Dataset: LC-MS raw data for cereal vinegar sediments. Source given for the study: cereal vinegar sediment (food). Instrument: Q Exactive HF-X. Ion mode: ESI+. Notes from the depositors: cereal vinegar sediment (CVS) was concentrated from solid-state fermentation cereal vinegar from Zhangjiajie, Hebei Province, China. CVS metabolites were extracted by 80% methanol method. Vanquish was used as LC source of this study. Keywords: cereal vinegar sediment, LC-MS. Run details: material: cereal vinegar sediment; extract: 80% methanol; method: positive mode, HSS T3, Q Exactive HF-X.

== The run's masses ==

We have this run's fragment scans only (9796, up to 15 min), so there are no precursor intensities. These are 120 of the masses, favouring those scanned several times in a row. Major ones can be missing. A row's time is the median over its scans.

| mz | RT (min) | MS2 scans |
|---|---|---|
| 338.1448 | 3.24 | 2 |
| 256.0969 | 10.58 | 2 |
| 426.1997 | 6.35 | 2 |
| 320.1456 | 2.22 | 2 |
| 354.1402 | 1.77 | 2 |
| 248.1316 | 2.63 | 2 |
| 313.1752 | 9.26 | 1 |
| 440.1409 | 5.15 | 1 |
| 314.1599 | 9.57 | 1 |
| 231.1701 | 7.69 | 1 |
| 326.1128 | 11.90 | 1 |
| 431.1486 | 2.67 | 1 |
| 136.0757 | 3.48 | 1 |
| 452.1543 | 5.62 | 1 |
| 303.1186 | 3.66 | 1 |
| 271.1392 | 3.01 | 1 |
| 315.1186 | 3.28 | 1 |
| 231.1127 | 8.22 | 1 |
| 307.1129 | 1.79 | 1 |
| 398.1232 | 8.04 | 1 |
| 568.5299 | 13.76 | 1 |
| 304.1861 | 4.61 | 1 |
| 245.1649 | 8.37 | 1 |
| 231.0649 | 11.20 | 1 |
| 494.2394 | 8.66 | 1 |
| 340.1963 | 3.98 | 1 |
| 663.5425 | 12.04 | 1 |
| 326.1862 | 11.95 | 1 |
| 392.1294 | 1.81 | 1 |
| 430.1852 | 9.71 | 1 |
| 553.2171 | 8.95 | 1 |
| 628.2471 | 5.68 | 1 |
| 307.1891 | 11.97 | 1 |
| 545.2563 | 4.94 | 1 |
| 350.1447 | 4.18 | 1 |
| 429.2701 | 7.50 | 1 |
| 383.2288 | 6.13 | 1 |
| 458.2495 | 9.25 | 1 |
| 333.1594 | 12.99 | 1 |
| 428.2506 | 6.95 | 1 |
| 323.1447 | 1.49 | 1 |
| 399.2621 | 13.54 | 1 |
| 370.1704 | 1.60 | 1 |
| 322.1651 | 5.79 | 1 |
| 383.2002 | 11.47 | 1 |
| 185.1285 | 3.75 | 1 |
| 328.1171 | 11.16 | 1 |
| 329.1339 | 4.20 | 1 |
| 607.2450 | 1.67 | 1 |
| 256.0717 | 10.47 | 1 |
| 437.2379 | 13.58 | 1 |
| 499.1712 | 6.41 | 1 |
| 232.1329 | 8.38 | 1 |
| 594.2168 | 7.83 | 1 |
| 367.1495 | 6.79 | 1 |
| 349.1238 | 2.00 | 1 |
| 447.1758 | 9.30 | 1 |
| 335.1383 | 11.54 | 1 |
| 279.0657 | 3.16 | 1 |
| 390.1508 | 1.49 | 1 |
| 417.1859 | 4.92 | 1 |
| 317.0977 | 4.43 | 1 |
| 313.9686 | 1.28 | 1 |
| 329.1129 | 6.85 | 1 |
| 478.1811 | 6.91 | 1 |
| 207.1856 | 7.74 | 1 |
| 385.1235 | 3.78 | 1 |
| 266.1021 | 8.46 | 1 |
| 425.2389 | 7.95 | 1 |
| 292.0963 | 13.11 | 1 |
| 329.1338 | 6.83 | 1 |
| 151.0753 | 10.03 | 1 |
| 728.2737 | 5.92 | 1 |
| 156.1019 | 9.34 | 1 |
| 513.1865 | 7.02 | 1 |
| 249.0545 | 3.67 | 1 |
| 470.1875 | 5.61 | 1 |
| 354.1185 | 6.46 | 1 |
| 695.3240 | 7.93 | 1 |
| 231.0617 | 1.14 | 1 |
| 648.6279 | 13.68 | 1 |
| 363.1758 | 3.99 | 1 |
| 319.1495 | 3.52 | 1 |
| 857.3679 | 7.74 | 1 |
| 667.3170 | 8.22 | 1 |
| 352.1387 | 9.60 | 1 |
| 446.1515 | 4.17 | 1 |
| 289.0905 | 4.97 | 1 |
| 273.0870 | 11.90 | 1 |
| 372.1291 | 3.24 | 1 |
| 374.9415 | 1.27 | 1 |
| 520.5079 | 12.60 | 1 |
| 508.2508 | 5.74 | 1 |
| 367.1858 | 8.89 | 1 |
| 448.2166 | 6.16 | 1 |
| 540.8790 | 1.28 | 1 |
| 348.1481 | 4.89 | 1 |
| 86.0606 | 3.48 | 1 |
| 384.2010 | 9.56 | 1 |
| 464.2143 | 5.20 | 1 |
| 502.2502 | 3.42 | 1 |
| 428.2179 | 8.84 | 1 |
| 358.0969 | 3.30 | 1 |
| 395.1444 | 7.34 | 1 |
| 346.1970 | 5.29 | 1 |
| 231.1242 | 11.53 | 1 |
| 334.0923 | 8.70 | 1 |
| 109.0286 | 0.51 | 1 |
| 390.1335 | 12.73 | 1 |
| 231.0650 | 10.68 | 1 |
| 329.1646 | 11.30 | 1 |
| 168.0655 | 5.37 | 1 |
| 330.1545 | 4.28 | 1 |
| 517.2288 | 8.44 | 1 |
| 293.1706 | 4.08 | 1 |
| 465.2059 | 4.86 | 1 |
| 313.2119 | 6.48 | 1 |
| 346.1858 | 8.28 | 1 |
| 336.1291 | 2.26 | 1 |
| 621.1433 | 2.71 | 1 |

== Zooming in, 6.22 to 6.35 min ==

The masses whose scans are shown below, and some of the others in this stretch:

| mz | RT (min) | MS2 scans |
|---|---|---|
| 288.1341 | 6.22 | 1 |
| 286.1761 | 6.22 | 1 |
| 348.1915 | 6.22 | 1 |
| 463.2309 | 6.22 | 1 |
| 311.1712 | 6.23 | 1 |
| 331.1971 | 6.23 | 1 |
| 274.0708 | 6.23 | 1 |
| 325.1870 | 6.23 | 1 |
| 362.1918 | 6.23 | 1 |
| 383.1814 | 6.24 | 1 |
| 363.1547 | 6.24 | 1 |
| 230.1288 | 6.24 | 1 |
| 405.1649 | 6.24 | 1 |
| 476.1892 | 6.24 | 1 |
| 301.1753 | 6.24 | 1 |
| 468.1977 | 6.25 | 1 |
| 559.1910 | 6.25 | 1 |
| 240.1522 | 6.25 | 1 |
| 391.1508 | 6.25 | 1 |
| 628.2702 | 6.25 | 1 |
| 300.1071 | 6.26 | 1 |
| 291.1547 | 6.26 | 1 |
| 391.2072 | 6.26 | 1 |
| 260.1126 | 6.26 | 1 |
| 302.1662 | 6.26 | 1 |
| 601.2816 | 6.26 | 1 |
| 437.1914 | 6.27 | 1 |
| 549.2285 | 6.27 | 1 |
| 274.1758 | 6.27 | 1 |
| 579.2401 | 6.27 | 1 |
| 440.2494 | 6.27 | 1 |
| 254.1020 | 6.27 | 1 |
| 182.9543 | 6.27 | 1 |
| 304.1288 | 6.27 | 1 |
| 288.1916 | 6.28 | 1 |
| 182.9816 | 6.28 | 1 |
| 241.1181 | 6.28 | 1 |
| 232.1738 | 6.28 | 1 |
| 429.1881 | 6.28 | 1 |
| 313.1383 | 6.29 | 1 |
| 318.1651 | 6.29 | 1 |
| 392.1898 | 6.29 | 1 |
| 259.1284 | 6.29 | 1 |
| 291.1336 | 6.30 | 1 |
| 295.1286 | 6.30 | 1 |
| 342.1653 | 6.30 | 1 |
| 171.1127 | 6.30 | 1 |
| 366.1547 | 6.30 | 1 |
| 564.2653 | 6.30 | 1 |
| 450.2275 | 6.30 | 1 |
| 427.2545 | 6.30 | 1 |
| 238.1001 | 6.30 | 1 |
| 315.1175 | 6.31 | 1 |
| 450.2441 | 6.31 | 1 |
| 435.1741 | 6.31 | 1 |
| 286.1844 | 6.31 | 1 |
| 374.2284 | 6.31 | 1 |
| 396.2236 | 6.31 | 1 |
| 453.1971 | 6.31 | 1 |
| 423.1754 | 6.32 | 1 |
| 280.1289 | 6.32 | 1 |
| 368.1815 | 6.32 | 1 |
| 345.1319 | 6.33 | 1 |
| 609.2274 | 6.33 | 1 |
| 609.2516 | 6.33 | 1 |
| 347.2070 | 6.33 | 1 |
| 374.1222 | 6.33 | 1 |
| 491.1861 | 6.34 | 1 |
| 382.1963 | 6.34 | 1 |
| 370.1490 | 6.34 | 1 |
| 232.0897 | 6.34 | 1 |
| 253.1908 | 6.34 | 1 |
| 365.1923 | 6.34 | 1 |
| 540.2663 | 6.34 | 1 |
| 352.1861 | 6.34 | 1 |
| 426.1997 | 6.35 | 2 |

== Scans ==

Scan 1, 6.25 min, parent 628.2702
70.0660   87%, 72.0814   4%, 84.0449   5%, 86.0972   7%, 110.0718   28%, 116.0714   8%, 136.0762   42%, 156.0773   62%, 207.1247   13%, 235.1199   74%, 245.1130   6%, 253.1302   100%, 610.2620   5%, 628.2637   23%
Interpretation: Likely formula C29H37N7O9 ([M+H]+, ion C29H38N7O9+). Estimated probability 0.98.
Peaks:
235.1199 C11H15N4O2+
207.1247 C10H15N4O+
156.0773 C6H10N3O2+
136.0762 C8H10NO+
116.0714 C5H10NO2+
110.0718 C5H8N3+
86.0972 C5H12N+
84.0449 C4H6NO+
72.0814 C4H10N+
70.0660 C4H8N+

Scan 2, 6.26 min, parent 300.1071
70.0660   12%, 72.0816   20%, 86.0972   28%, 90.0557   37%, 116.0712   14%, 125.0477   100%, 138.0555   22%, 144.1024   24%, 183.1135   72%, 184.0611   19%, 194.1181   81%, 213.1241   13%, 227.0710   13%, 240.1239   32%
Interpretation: Precursor loses C6H10O5 to 138.0555. Small ions: 144.1024 C7H14NO2+, 138.0555 C7H8NO2+, 116.0712 C5H10NO2+, 90.0557 C3H8NO2+, 86.0972 C5H12N+, 72.0816 C4H10N+, 70.0660 C4H8N+. Commonly read as 86.0972 (leucine or isoleucine immonium), though other structures fit. No confident formula. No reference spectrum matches.

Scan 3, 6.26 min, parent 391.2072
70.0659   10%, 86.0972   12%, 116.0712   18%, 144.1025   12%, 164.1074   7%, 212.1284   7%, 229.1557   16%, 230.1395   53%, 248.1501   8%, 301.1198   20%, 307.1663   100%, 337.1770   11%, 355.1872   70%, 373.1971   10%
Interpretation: Likely formula C17H30N2O8 ([M+H]+, ion C17H31N2O8+). Estimated probability 0.96.
Peaks:
355.1872 C17H27N2O6+ (loss of 2 H2O)
337.1770 C17H25N2O5+ (loss of 3 H2O)
307.1663 C16H23N2O4+
248.1501 C11H22NO5+
230.1395 C11H20NO4+
229.1557 C11H21N2O3+
212.1284 C11H18NO3+
164.1074 C10H14NO+
144.1025 C7H14NO2+
116.0712 C5H10NO2+
86.0972 C5H12N+
70.0659 C4H8N+
Ranked candidates for C17H30N2O8 [M+H]+:
15% CC(C)CC(NCC(=O)C(O)C(O)C(O)CO)C(=O)N1CCCC1C(=O)O (in silico)
85% not listed

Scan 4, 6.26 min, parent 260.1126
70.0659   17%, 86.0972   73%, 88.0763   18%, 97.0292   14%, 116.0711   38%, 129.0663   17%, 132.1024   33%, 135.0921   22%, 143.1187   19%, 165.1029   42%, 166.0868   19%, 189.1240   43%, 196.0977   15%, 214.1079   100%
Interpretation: The ion is C11H18NO6+. Estimated probability 1.00. Class: Carboxylic acids and derivatives.
Peaks:
214.1079 C10H16NO4+ (loss of CH2O2)
196.0977 C10H14NO3+ (loss of CH2O2 + H2O)
166.0868 C9H12NO2+ (loss of C2H6O4)
132.1024 C6H14NO2+
116.0711 C5H10NO2+
97.0292 C5H5O2+
88.0763 C4H10NO+
86.0972 C5H12N+
70.0659 C4H8N+

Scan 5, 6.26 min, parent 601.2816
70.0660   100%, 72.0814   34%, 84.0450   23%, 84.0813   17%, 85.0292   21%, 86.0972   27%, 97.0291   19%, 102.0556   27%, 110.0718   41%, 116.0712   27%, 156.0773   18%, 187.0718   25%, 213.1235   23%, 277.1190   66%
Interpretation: Small ions: 156.0773 C6H10N3O2+, 116.0712 C5H10NO2+, 110.0718 C5H8N3+, 102.0556 C4H8NO2+, 97.0291 C5H5O2+, 86.0972 C5H12N+, 85.0292 C4H5O2+, 84.0813 C5H10N+, 84.0450 C4H6NO+, 72.0814 C4H10N+, 70.0660 C4H8N+. Commonly read as 110.0718 (histidine immonium), 86.0972 (leucine or isoleucine immonium), 84.0813 (lysine or pipecolate immonium), though other structures fit. No confident formula. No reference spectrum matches.

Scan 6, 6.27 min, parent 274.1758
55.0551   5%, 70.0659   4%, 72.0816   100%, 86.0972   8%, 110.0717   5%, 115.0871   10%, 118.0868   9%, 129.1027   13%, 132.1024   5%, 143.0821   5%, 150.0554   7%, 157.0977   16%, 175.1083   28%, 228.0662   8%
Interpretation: Likely formula C12H23N3O4 ([M+H]+, ion C12H24N3O4+). Estimated probability 0.97.
Peaks:
175.1083 C7H15N2O3+ (loss of C5H9NO)
157.0977 C7H13N2O2+
150.0554 C8H8NO2+
143.0821 C6H11N2O2+
132.1024 C6H14NO2+
129.1027 C6H13N2O+
118.0868 C5H12NO2+
115.0871 C5H11N2O+
110.0717 C5H8N3+
86.0972 C5H12N+
72.0816 C4H10N+
70.0659 C4H8N+
55.0551 C4H7+
Ranked candidates for C12H23N3O4 [M+H]+:
39% Val-Gly-Val, CC(C)C(N)C(=O)NCC(=O)NC(C(=O)O)C(C)C
4% Gly-Val-Val, CC(C)C(NC(=O)C(NC(=O)CN)C(C)C)C(=O)O
57% not listed

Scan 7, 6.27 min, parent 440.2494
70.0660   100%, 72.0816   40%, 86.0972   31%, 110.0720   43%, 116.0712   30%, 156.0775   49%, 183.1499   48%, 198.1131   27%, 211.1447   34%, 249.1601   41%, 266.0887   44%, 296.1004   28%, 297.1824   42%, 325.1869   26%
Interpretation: Likely formula C20H33N5O6 ([M+H]+, ion C20H34N5O6+). Estimated probability 1.00.
Peaks:
297.1824 C15H25N2O4+
296.1004 C11H14N5O5+
266.0887 C10H12N5O4+
249.1601 C14H21N2O2+
211.1447 C11H19N2O2+
198.1131 C10H16NO3+
183.1499 C10H19N2O+
156.0775 C6H10N3O2+
116.0712 C5H10NO2+
110.0720 C5H8N3+
86.0972 C5H12N+
72.0816 C4H10N+
70.0660 C4H8N+

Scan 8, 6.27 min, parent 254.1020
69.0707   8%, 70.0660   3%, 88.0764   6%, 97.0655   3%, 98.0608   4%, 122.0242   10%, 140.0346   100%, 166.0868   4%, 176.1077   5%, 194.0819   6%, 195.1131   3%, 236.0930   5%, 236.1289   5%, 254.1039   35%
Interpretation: Likely formula C12H15NO5 ([M+H]+, ion C12H16NO5+). Estimated probability 0.86.
Peaks:
254.1039 C12H16NO5+ precursor
236.0930 C12H14NO4+ (loss of H2O)
194.0819 C10H12NO3+ (loss of C2H4O2)
176.1077 C11H14NO+ (loss of CH2O4)
166.0868 C9H12NO2+ (loss of C3H4O3)
140.0346 C6H6NO3+
122.0242 C6H4NO2+
88.0764 C4H10NO+
69.0707 C5H9+

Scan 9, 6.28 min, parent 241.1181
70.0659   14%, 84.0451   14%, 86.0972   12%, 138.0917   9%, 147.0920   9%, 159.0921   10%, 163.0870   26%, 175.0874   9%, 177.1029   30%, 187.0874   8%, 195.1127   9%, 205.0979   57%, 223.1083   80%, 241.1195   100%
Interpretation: The ion is C11H17N2O4+. Estimated probability 1.00.
Peaks:
241.1195 C11H17N2O4+ precursor
223.1083 C11H15N2O3+ (loss of H2O)
205.0979 C11H13N2O2+ (loss of 2 H2O)
195.1127 C10H15N2O2+ (loss of CH2O2)
187.0874 C11H11N2O+ (loss of 3 H2O)
177.1029 C10H13N2O+ (loss of CH2O2 + H2O)
175.0874 C10H11N2O+
163.0870 C9H11N2O+ (loss of C2H6O3)
159.0921 C10H11N2+
147.0920 C9H11N2+ (loss of C2H6O4)
138.0917 C8H12NO+
86.0972 C5H12N+
84.0451 C4H6NO+
70.0659 C4H8N+

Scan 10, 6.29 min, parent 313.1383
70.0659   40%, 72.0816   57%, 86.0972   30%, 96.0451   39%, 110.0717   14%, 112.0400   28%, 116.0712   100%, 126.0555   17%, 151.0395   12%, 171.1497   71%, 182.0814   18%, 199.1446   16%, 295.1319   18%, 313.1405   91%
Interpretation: Likely formula C14H20N2O6 ([M+H]+, ion C14H21N2O6+). Estimated probability 0.72.
Peaks:
313.1405 C14H21N2O6+ precursor
199.1446 C10H19N2O2+
182.0814 C9H12NO3+
151.0395 C8H7O3+
126.0555 C6H8NO2+
116.0712 C5H10NO2+
112.0400 C5H6NO2+
96.0451 C5H6NO+
86.0972 C5H12N+
72.0816 C4H10N+
70.0659 C4H8N+

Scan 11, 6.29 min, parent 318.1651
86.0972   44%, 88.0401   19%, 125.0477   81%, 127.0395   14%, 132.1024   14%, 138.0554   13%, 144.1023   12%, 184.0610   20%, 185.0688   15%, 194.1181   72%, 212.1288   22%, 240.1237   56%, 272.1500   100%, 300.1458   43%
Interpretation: Best ion formula, uncertain: C13H24N3O6+. This spectrum alone may not be enough to confirm it. Estimated probability 0.73.
Peaks:
240.1237 C12H18NO4+ (loss of CH6N2O2)
212.1288 C11H18NO3+
194.1181 C11H16NO2+
185.0688 C8H11NO4+•
184.0610 C8H10NO4+
144.1023 C7H14NO2+
138.0554 C7H8NO2+
132.1024 C6H14NO2+
127.0395 C6H7O3+
125.0477 C6H7NO2+•
88.0401 C3H6NO2+
86.0972 C5H12N+

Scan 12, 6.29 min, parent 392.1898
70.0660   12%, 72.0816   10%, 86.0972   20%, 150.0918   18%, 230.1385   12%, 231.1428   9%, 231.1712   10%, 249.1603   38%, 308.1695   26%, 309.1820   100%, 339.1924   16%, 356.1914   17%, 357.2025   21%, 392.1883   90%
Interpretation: Precursor loses C6H10O5 to 230.1385. Small ions: 150.0918 C9H12NO+, 86.0972 C5H12N+, 72.0816 C4H10N+, 70.0660 C4H8N+. Commonly read as 86.0972 (leucine or isoleucine immonium), though other structures fit. No confident formula. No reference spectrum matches.

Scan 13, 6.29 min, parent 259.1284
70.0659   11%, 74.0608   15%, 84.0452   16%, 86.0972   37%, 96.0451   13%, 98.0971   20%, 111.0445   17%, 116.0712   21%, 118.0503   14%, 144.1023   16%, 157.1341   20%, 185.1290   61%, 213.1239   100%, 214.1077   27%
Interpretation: Likely formula C11H18N2O5 ([M+H]+, ion C11H19N2O5+). Estimated probability 0.93.
Peaks:
214.1077 C10H16NO4+ (loss of CH3NO)
213.1239 C10H17N2O3+ (loss of CH2O2)
185.1290 C9H17N2O2+ (loss of C2H2O3)
157.1341 C8H17N2O+
144.1023 C7H14NO2+
118.0503 C4H8NO3+
116.0712 C5H10NO2+
111.0445 C6H7O2+
98.0971 C6H12N+
96.0451 C5H6NO+
86.0972 C5H12N+
84.0452 C4H6NO+
74.0608 C3H8NO+
70.0659 C4H8N+

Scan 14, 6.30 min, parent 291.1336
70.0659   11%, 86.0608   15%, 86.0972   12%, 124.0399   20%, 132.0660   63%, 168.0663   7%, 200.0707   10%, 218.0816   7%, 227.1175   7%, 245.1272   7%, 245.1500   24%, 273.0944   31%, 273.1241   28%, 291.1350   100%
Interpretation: Likely formula C15H18N2O4 ([M+H]+, ion C15H19N2O4+). Estimated probability 0.86.
Peaks:
291.1350 C15H19N2O4+ precursor
273.1241 C15H17N2O3+ (loss of H2O)
218.0816 C12H12NO3+ (loss of C3H7NO)
200.0707 C12H10NO2+ (loss of C3H9NO2)
168.0663 C8H10NO3+
132.0660 C5H10NO3+
124.0399 C6H6NO2+
86.0972 C5H12N+
86.0608 C4H8NO+
70.0659 C4H8N+
Ranked candidates for C15H18N2O4 [M+H]+:
8% O=C(O)CCCNC(Cc1c[nH]c2ccccc12)C(=O)O
5% O=C(O)C1CC(O)CN1C(=O)C1Cc2ccccc2CN1
4% CC(CC(=O)O)NC(Cc1c[nH]c2ccccc12)C(=O)O
83% not listed

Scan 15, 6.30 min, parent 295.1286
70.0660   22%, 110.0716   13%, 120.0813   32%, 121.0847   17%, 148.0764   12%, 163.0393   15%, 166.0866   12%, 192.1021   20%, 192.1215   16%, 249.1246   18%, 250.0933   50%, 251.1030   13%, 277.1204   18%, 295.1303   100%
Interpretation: Likely formula C14H18N2O5 ([M+H]+, ion C14H19N2O5+). Estimated probability 0.85. Class: Carboxylic acids and derivatives.
Peaks:
295.1303 C14H19N2O5+ precursor
277.1204 C14H17N2O4+ (loss of H2O)
251.1030 C12H15N2O4+ (loss of C2H4O)
249.1246 C13H17N2O3+ (loss of CH2O2)
192.1021 C11H14NO2+
166.0866 C9H12NO2+
163.0393 C9H7O3+
148.0764 C9H10NO+
120.0813 C8H10N+
70.0660 C4H8N+
Ranked candidates for C14H18N2O5 [M+H]+:
24% Glutamylphenylalanine, NC(CCC(=O)NC(Cc1ccccc1)C(=O)O)C(=O)O
6% CC(=O)NC(CO)C(=O)NC(Cc1ccccc1)C(=O)O
70% not listed

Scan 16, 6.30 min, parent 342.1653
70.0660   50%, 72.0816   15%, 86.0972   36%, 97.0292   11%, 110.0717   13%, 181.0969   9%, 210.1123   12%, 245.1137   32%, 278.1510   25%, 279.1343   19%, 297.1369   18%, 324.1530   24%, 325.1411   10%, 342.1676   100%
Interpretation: Likely formula C15H23N3O6 ([M+H]+, ion C15H24N3O6+). Estimated probability 0.91.
Peaks:
342.1676 C15H24N3O6+ precursor
325.1411 C15H21N2O6+ (loss of NH3)
279.1343 C14H19N2O4+ (loss of CH5NO2)
278.1510 C14H20N3O3+ (loss of CH2O2 + H2O)
245.1137 C10H17N2O5+ (loss of C5H7NO)
110.0717 C5H8N3+
97.0292 C5H5O2+
86.0972 C5H12N+
72.0816 C4H10N+
70.0660 C4H8N+

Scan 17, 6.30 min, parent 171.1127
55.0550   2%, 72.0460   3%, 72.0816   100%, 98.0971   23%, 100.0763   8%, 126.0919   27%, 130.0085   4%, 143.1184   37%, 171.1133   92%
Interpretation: The ion is C8H15N2O2+. Estimated probability 1.00. Class: Carboxylic acids and derivatives.
Peaks:
171.1133 C8H15N2O2+ precursor
143.1184 C7H15N2O+ (loss of CO)
126.0919 C7H12NO+ (loss of CH3NO)
100.0763 C5H10NO+ (loss of C3H5NO)
98.0971 C6H12N+ (loss of C2H3NO2)
72.0816 C4H10N+ (loss of C4H5NO2)

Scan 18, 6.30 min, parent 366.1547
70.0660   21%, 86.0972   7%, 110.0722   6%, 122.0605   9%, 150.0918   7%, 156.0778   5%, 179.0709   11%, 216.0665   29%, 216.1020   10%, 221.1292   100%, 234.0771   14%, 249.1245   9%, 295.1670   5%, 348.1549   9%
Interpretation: Small ions: 156.0778 C6H10N3O2+, 150.0918 C9H12NO+, 122.0605 C7H8NO+, 86.0972 C5H12N+, 70.0660 C4H8N+. Commonly read as 70.0660 (proline immonium), though other structures fit. No confident formula. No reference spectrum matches.

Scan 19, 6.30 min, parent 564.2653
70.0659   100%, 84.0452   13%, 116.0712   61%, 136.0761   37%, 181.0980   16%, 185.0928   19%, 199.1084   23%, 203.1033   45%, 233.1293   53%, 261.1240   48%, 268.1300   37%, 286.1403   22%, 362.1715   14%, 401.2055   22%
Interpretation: Likely formula C26H37N5O9 ([M+H]+, ion C26H38N5O9+). Estimated probability 1.00.
Peaks:
401.2055 C17H29N4O7+
362.1715 C18H24N3O5+
286.1403 C12H20N3O5+
268.1300 C12H18N3O4+
261.1240 C14H17N2O3+
233.1293 C13H17N2O2+
203.1033 C8H15N2O4+
199.1084 C9H15N2O3+
185.0928 C8H13N2O3+
181.0980 C9H13N2O2+
136.0761 C8H10NO+
116.0712 C5H10NO2+
84.0452 C4H6NO+
70.0659 C4H8N+
Ranked candidates for C26H37N5O9 [M+H]+:
10% CC(O)C(NC(=O)C1CCCN1C(=O)C(N)Cc1ccc(O)cc1)C(=O)NC(CO)C(=O)N1CCCC1C(=O)O (in silico)
90% not listed

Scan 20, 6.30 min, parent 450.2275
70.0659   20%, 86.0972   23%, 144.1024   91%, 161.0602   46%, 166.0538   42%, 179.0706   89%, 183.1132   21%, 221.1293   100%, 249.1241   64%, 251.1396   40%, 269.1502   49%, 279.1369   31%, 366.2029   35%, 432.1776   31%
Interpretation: Small ions: 144.1024 C7H14NO2+, 86.0972 C5H12N+, 70.0659 C4H8N+. Commonly read as 86.0972 (leucine or isoleucine immonium), 70.0659 (proline immonium), though other structures fit. No confident formula. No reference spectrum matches.

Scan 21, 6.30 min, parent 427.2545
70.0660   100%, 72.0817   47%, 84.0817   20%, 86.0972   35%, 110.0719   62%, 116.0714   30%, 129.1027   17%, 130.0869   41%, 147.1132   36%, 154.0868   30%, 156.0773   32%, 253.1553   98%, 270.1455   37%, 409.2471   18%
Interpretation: Best ion formula, uncertain: C20H35N4O6+. Estimated probability 0.56.
Peaks:
409.2471 C20H33N4O5+ (loss of H2O)
270.1455 C12H20N3O4+
253.1553 C13H21N2O3+
156.0773 C6H10N3O2+
154.0868 C8H12NO2+
147.1132 C6H15N2O2+
130.0869 C6H12NO2+
129.1027 C6H13N2O+
116.0714 C5H10NO2+
110.0719 C5H8N3+
86.0972 C5H12N+
84.0817 C5H10N+
72.0817 C4H10N+
70.0660 C4H8N+

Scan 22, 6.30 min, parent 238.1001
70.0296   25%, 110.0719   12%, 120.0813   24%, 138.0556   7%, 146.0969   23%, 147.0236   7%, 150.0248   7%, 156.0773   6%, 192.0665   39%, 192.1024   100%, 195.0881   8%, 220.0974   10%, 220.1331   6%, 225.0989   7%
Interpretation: Small ions: 146.0969 C10H12N+, 120.0813 C8H10N+, 110.0719 C5H8N3+, 70.0296 C3H4NO+. Commonly read as 120.0813 (phenylalanine immonium), though other structures fit. No confident formula. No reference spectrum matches.

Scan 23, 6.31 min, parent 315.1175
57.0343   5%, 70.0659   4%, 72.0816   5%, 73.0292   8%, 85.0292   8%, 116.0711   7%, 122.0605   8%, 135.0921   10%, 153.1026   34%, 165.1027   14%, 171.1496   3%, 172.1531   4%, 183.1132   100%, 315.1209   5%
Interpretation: The ion is C13H19N2O7+. Estimated probability 0.97.
Peaks:
315.1209 C13H19N2O7+ precursor
183.1132 C9H15N2O2+
165.1027 C9H13N2O+
153.1026 C8H13N2O+
135.0921 C8H11N2+
122.0605 C7H8NO+
116.0711 C5H10NO2+
85.0292 C4H5O2+
73.0292 C3H5O2+
72.0816 C4H10N+
70.0659 C4H8N+
57.0343 C3H5O+
Ranked candidates for C13H18N2O7 [M+H]+:
28% 2-(4-ethoxy-2-nitroanilino)oxane-3,4,5-triol, CCOc1ccc(NC2OCC(O)C(O)C2O)c([N+](=O)[O-])c1
72% not listed

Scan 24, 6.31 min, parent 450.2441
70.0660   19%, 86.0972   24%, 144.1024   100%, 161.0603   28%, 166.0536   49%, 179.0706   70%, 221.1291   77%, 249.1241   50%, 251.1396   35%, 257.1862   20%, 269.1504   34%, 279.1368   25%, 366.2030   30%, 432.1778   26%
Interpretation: Best ion formula, uncertain: C19H36N3O9+. This ion alone may not settle the call. Estimated probability 0.64.
Peaks:
366.2030 C18H28N3O5+
269.1504 C13H21N2O4+
257.1862 C13H25N2O3+
221.1291 C12H17N2O2+
179.0706 C10H11O3+
166.0536 C11H6N2+•
161.0603 C10H9O2+
144.1024 C7H14NO2+
86.0972 C5H12N+
70.0660 C4H8N+

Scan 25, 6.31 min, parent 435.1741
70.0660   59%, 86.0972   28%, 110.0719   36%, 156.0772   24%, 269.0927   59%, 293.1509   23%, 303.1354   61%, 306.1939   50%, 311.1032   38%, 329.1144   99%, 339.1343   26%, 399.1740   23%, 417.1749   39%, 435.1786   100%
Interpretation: Small ions: 156.0772 C6H10N3O2+, 110.0719 C5H8N3+, 86.0972 C5H12N+, 70.0660 C4H8N+. Commonly read as 110.0719 (histidine immonium), 86.0972 (leucine or isoleucine immonium), 70.0660 (proline immonium), though other structures fit. No confident formula. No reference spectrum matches.

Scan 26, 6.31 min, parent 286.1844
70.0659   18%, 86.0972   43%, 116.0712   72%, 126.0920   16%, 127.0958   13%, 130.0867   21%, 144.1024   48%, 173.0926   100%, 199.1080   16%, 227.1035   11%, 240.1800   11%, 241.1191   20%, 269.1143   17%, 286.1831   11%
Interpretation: Precursor loses CH2O2 to 240.1800. Small ions: 144.1024 C7H14NO2+, 130.0867 C6H12NO2+, 126.0920 C7H12NO+, 116.0712 C5H10NO2+, 86.0972 C5H12N+, 70.0659 C4H8N+. Commonly read as 86.0972 (leucine or isoleucine immonium), 70.0659 (proline immonium), though other structures fit. No confident formula. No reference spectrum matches.

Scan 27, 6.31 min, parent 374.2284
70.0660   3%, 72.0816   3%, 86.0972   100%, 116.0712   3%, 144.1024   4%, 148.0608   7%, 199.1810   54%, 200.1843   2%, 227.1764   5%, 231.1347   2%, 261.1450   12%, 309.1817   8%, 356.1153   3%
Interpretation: Tentatively Ile-Ile-Glu, CCC(C)C(N)C(=O)NC(C(=O)NC(CCC(=O)O)C(=O)O)C(C)CC or a related isomer (C17H31N3O6, [M+H]+). Estimated probability 0.51.
Peaks:
309.1817 C16H25N2O4+
261.1450 C11H21N2O5+
227.1764 C12H23N2O2+
199.1810 C11H23N2O+
148.0608 C5H10NO4+
144.1024 C7H14NO2+
86.0972 C5H12N+
Ranked candidates for C17H31N3O6 [M+H]+:
16% Ile-Ile-Glu, CCC(C)C(N)C(=O)NC(C(=O)NC(CCC(=O)O)C(=O)O)C(C)CC
10% Leu-Leu-Glu, CC(C)CC(N)C(=O)NC(CC(C)C)C(=O)NC(CCC(=O)O)C(=O)O
7% Ile-Leu-Glu, CCC(C)C(N)C(=O)NC(CC(C)C)C(=O)NC(CCC(=O)O)C(=O)O
5% Leu-Ile-Glu, CCC(C)C(NC(=O)C(N)CC(C)C)C(=O)NC(CCC(=O)O)C(=O)O
62% not listed

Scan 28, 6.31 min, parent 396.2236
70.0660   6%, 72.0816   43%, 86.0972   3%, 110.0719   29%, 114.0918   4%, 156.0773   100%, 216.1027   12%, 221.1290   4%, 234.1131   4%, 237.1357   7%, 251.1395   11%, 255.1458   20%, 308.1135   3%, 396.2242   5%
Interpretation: Likely formula C18H29N5O5 ([M+H]+, ion C18H30N5O5+). Estimated probability 1.00.
Peaks:
396.2242 C18H30N5O5+ precursor
255.1458 C11H19N4O3+
251.1395 C13H19N2O3+
237.1357 C11H17N4O2+
216.1027 C13H14NO2+
156.0773 C6H10N3O2+
110.0719 C5H8N3+
72.0816 C4H10N+
70.0660 C4H8N+

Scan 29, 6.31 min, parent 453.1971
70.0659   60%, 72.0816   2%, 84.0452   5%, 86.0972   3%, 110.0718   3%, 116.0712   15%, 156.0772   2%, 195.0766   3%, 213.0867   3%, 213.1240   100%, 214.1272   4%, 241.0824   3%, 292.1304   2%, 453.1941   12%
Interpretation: The ion is C20H29N4O8+. Estimated probability 0.97. Class: Polypeptides.
Peaks:
213.1240 C10H17N2O3+
116.0712 C5H10NO2+
84.0452 C4H6NO+
70.0659 C4H8N+

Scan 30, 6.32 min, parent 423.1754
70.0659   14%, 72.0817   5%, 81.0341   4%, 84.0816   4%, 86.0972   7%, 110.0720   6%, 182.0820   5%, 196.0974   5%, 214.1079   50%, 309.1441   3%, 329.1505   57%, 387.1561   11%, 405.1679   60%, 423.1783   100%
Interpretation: Precursor loses H2O to 405.1679, 2 H2O to 387.1561. Candidate ion formulas, none certain: C20H27N2O8+ 0.89. Top candidate: [M+H]+ of C20H26N2O8. Under C20H27N2O8+: assigned product ions: 405.1679 C20H25N2O7+, 387.1561 C20H23N2O6+, 329.1505 C18H21N2O4+, 214.1079 C10H16NO4+, 196.0974 C10H14NO3+, 182.0820 C9H12NO3+, 86.0972 C5H12N+, 84.0816 C5H10N+, 81.0341 C5H5O+, 72.0817 C4H10N+, 70.0659 C4H8N+. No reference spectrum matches.

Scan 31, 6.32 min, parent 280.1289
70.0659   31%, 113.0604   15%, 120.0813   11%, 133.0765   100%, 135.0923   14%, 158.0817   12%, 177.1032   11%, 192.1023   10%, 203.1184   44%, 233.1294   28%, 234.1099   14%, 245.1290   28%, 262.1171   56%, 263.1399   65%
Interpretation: Small ions: 158.0817 C7H12NO3+, 135.0923 C8H11N2+, 133.0765 C8H9N2+, 120.0813 C8H10N+, 113.0604 C6H9O2+, 70.0659 C4H8N+. Commonly read as 70.0659 (proline immonium), though other structures fit. No confident formula. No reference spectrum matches.

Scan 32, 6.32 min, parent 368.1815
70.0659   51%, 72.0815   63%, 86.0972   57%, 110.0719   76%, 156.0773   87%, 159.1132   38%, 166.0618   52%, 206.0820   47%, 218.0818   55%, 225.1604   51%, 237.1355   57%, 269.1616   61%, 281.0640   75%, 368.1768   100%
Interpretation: Small ions: 159.1132 C7H15N2O2+, 156.0773 C6H10N3O2+, 110.0719 C5H8N3+, 86.0972 C5H12N+, 72.0815 C4H10N+, 70.0659 C4H8N+. Commonly read as 110.0719 (histidine immonium), 86.0972 (leucine or isoleucine immonium), 70.0659 (proline immonium), though other structures fit. No confident formula. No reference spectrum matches.

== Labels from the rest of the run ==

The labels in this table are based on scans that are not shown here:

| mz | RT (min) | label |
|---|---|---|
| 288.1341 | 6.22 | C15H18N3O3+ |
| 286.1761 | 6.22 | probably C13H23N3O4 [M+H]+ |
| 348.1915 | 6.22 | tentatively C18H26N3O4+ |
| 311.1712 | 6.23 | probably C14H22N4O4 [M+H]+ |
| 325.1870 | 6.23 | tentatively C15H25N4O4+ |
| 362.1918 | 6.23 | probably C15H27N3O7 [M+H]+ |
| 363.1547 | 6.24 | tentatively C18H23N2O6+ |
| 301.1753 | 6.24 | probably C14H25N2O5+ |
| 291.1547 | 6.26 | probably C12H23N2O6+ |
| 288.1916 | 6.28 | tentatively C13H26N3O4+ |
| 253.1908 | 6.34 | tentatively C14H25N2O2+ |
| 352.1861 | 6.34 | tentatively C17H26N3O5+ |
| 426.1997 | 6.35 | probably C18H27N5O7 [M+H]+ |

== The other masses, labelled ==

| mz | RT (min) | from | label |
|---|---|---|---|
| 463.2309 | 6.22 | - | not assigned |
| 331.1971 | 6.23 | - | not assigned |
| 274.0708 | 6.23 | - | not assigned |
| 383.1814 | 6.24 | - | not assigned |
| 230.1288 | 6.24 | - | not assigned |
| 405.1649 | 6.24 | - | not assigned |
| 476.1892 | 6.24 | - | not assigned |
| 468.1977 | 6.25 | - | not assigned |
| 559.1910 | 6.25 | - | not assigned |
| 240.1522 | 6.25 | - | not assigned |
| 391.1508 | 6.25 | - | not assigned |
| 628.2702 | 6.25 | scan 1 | probably C29H37N7O9 [M+H]+ |
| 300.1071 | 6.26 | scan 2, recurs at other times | not assigned (perhaps background, or a peak's tail) |
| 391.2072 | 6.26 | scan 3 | probably C17H30N2O8 [M+H]+ |
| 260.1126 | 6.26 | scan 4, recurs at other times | C11H18NO6+ (perhaps background, or a peak's tail) |
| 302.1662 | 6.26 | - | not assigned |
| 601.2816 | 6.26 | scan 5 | not assigned |
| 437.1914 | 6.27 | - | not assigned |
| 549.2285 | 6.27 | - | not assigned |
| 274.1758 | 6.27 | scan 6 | probably C12H23N3O4 [M+H]+ |
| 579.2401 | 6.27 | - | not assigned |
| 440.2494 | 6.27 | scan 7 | probably C20H33N5O6 [M+H]+ |
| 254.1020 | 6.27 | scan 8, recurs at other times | probably C12H15NO5 [M+H]+ (perhaps background, or a peak's tail) |
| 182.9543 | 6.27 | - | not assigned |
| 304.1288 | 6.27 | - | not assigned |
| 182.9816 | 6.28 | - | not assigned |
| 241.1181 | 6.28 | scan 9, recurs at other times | C11H17N2O4+ (perhaps background, or a peak's tail) |
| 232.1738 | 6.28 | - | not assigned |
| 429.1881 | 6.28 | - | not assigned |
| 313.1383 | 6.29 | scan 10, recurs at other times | probably C14H20N2O6 [M+H]+ (perhaps background, or a peak's tail) |
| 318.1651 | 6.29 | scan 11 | tentatively C13H24N3O6+ |
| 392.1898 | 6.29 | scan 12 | not assigned |
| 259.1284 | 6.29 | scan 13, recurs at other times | probably C11H18N2O5 [M+H]+ (perhaps background, or a peak's tail) |
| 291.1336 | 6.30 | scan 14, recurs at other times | probably C15H18N2O4 [M+H]+ (perhaps background, or a peak's tail) |
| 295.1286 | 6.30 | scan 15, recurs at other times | probably C14H18N2O5 [M+H]+ (perhaps background, or a peak's tail) |
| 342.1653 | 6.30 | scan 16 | probably C15H23N3O6 [M+H]+ |
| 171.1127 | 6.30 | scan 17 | C8H15N2O2+ |
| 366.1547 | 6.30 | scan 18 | not assigned |
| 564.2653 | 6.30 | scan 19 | probably C26H37N5O9 [M+H]+ |
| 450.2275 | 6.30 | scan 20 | not assigned |
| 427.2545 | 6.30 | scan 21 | tentatively C20H35N4O6+ |
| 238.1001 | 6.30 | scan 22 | not assigned |
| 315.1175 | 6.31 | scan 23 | C13H19N2O7+ |
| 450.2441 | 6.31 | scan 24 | tentatively C19H36N3O9+ |
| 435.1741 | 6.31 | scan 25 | not assigned |
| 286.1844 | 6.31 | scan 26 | not assigned |
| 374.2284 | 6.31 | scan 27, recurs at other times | tentatively Ile-Ile-Glu or an isomer, C17H31N3O6 [M+H]+ (perhaps background, or a peak's tail) |
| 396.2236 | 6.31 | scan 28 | probably C18H29N5O5 [M+H]+ |
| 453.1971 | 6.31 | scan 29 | C20H29N4O8+ |
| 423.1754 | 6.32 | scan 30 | not assigned |
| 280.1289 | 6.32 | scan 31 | not assigned |
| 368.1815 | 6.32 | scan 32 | not assigned |
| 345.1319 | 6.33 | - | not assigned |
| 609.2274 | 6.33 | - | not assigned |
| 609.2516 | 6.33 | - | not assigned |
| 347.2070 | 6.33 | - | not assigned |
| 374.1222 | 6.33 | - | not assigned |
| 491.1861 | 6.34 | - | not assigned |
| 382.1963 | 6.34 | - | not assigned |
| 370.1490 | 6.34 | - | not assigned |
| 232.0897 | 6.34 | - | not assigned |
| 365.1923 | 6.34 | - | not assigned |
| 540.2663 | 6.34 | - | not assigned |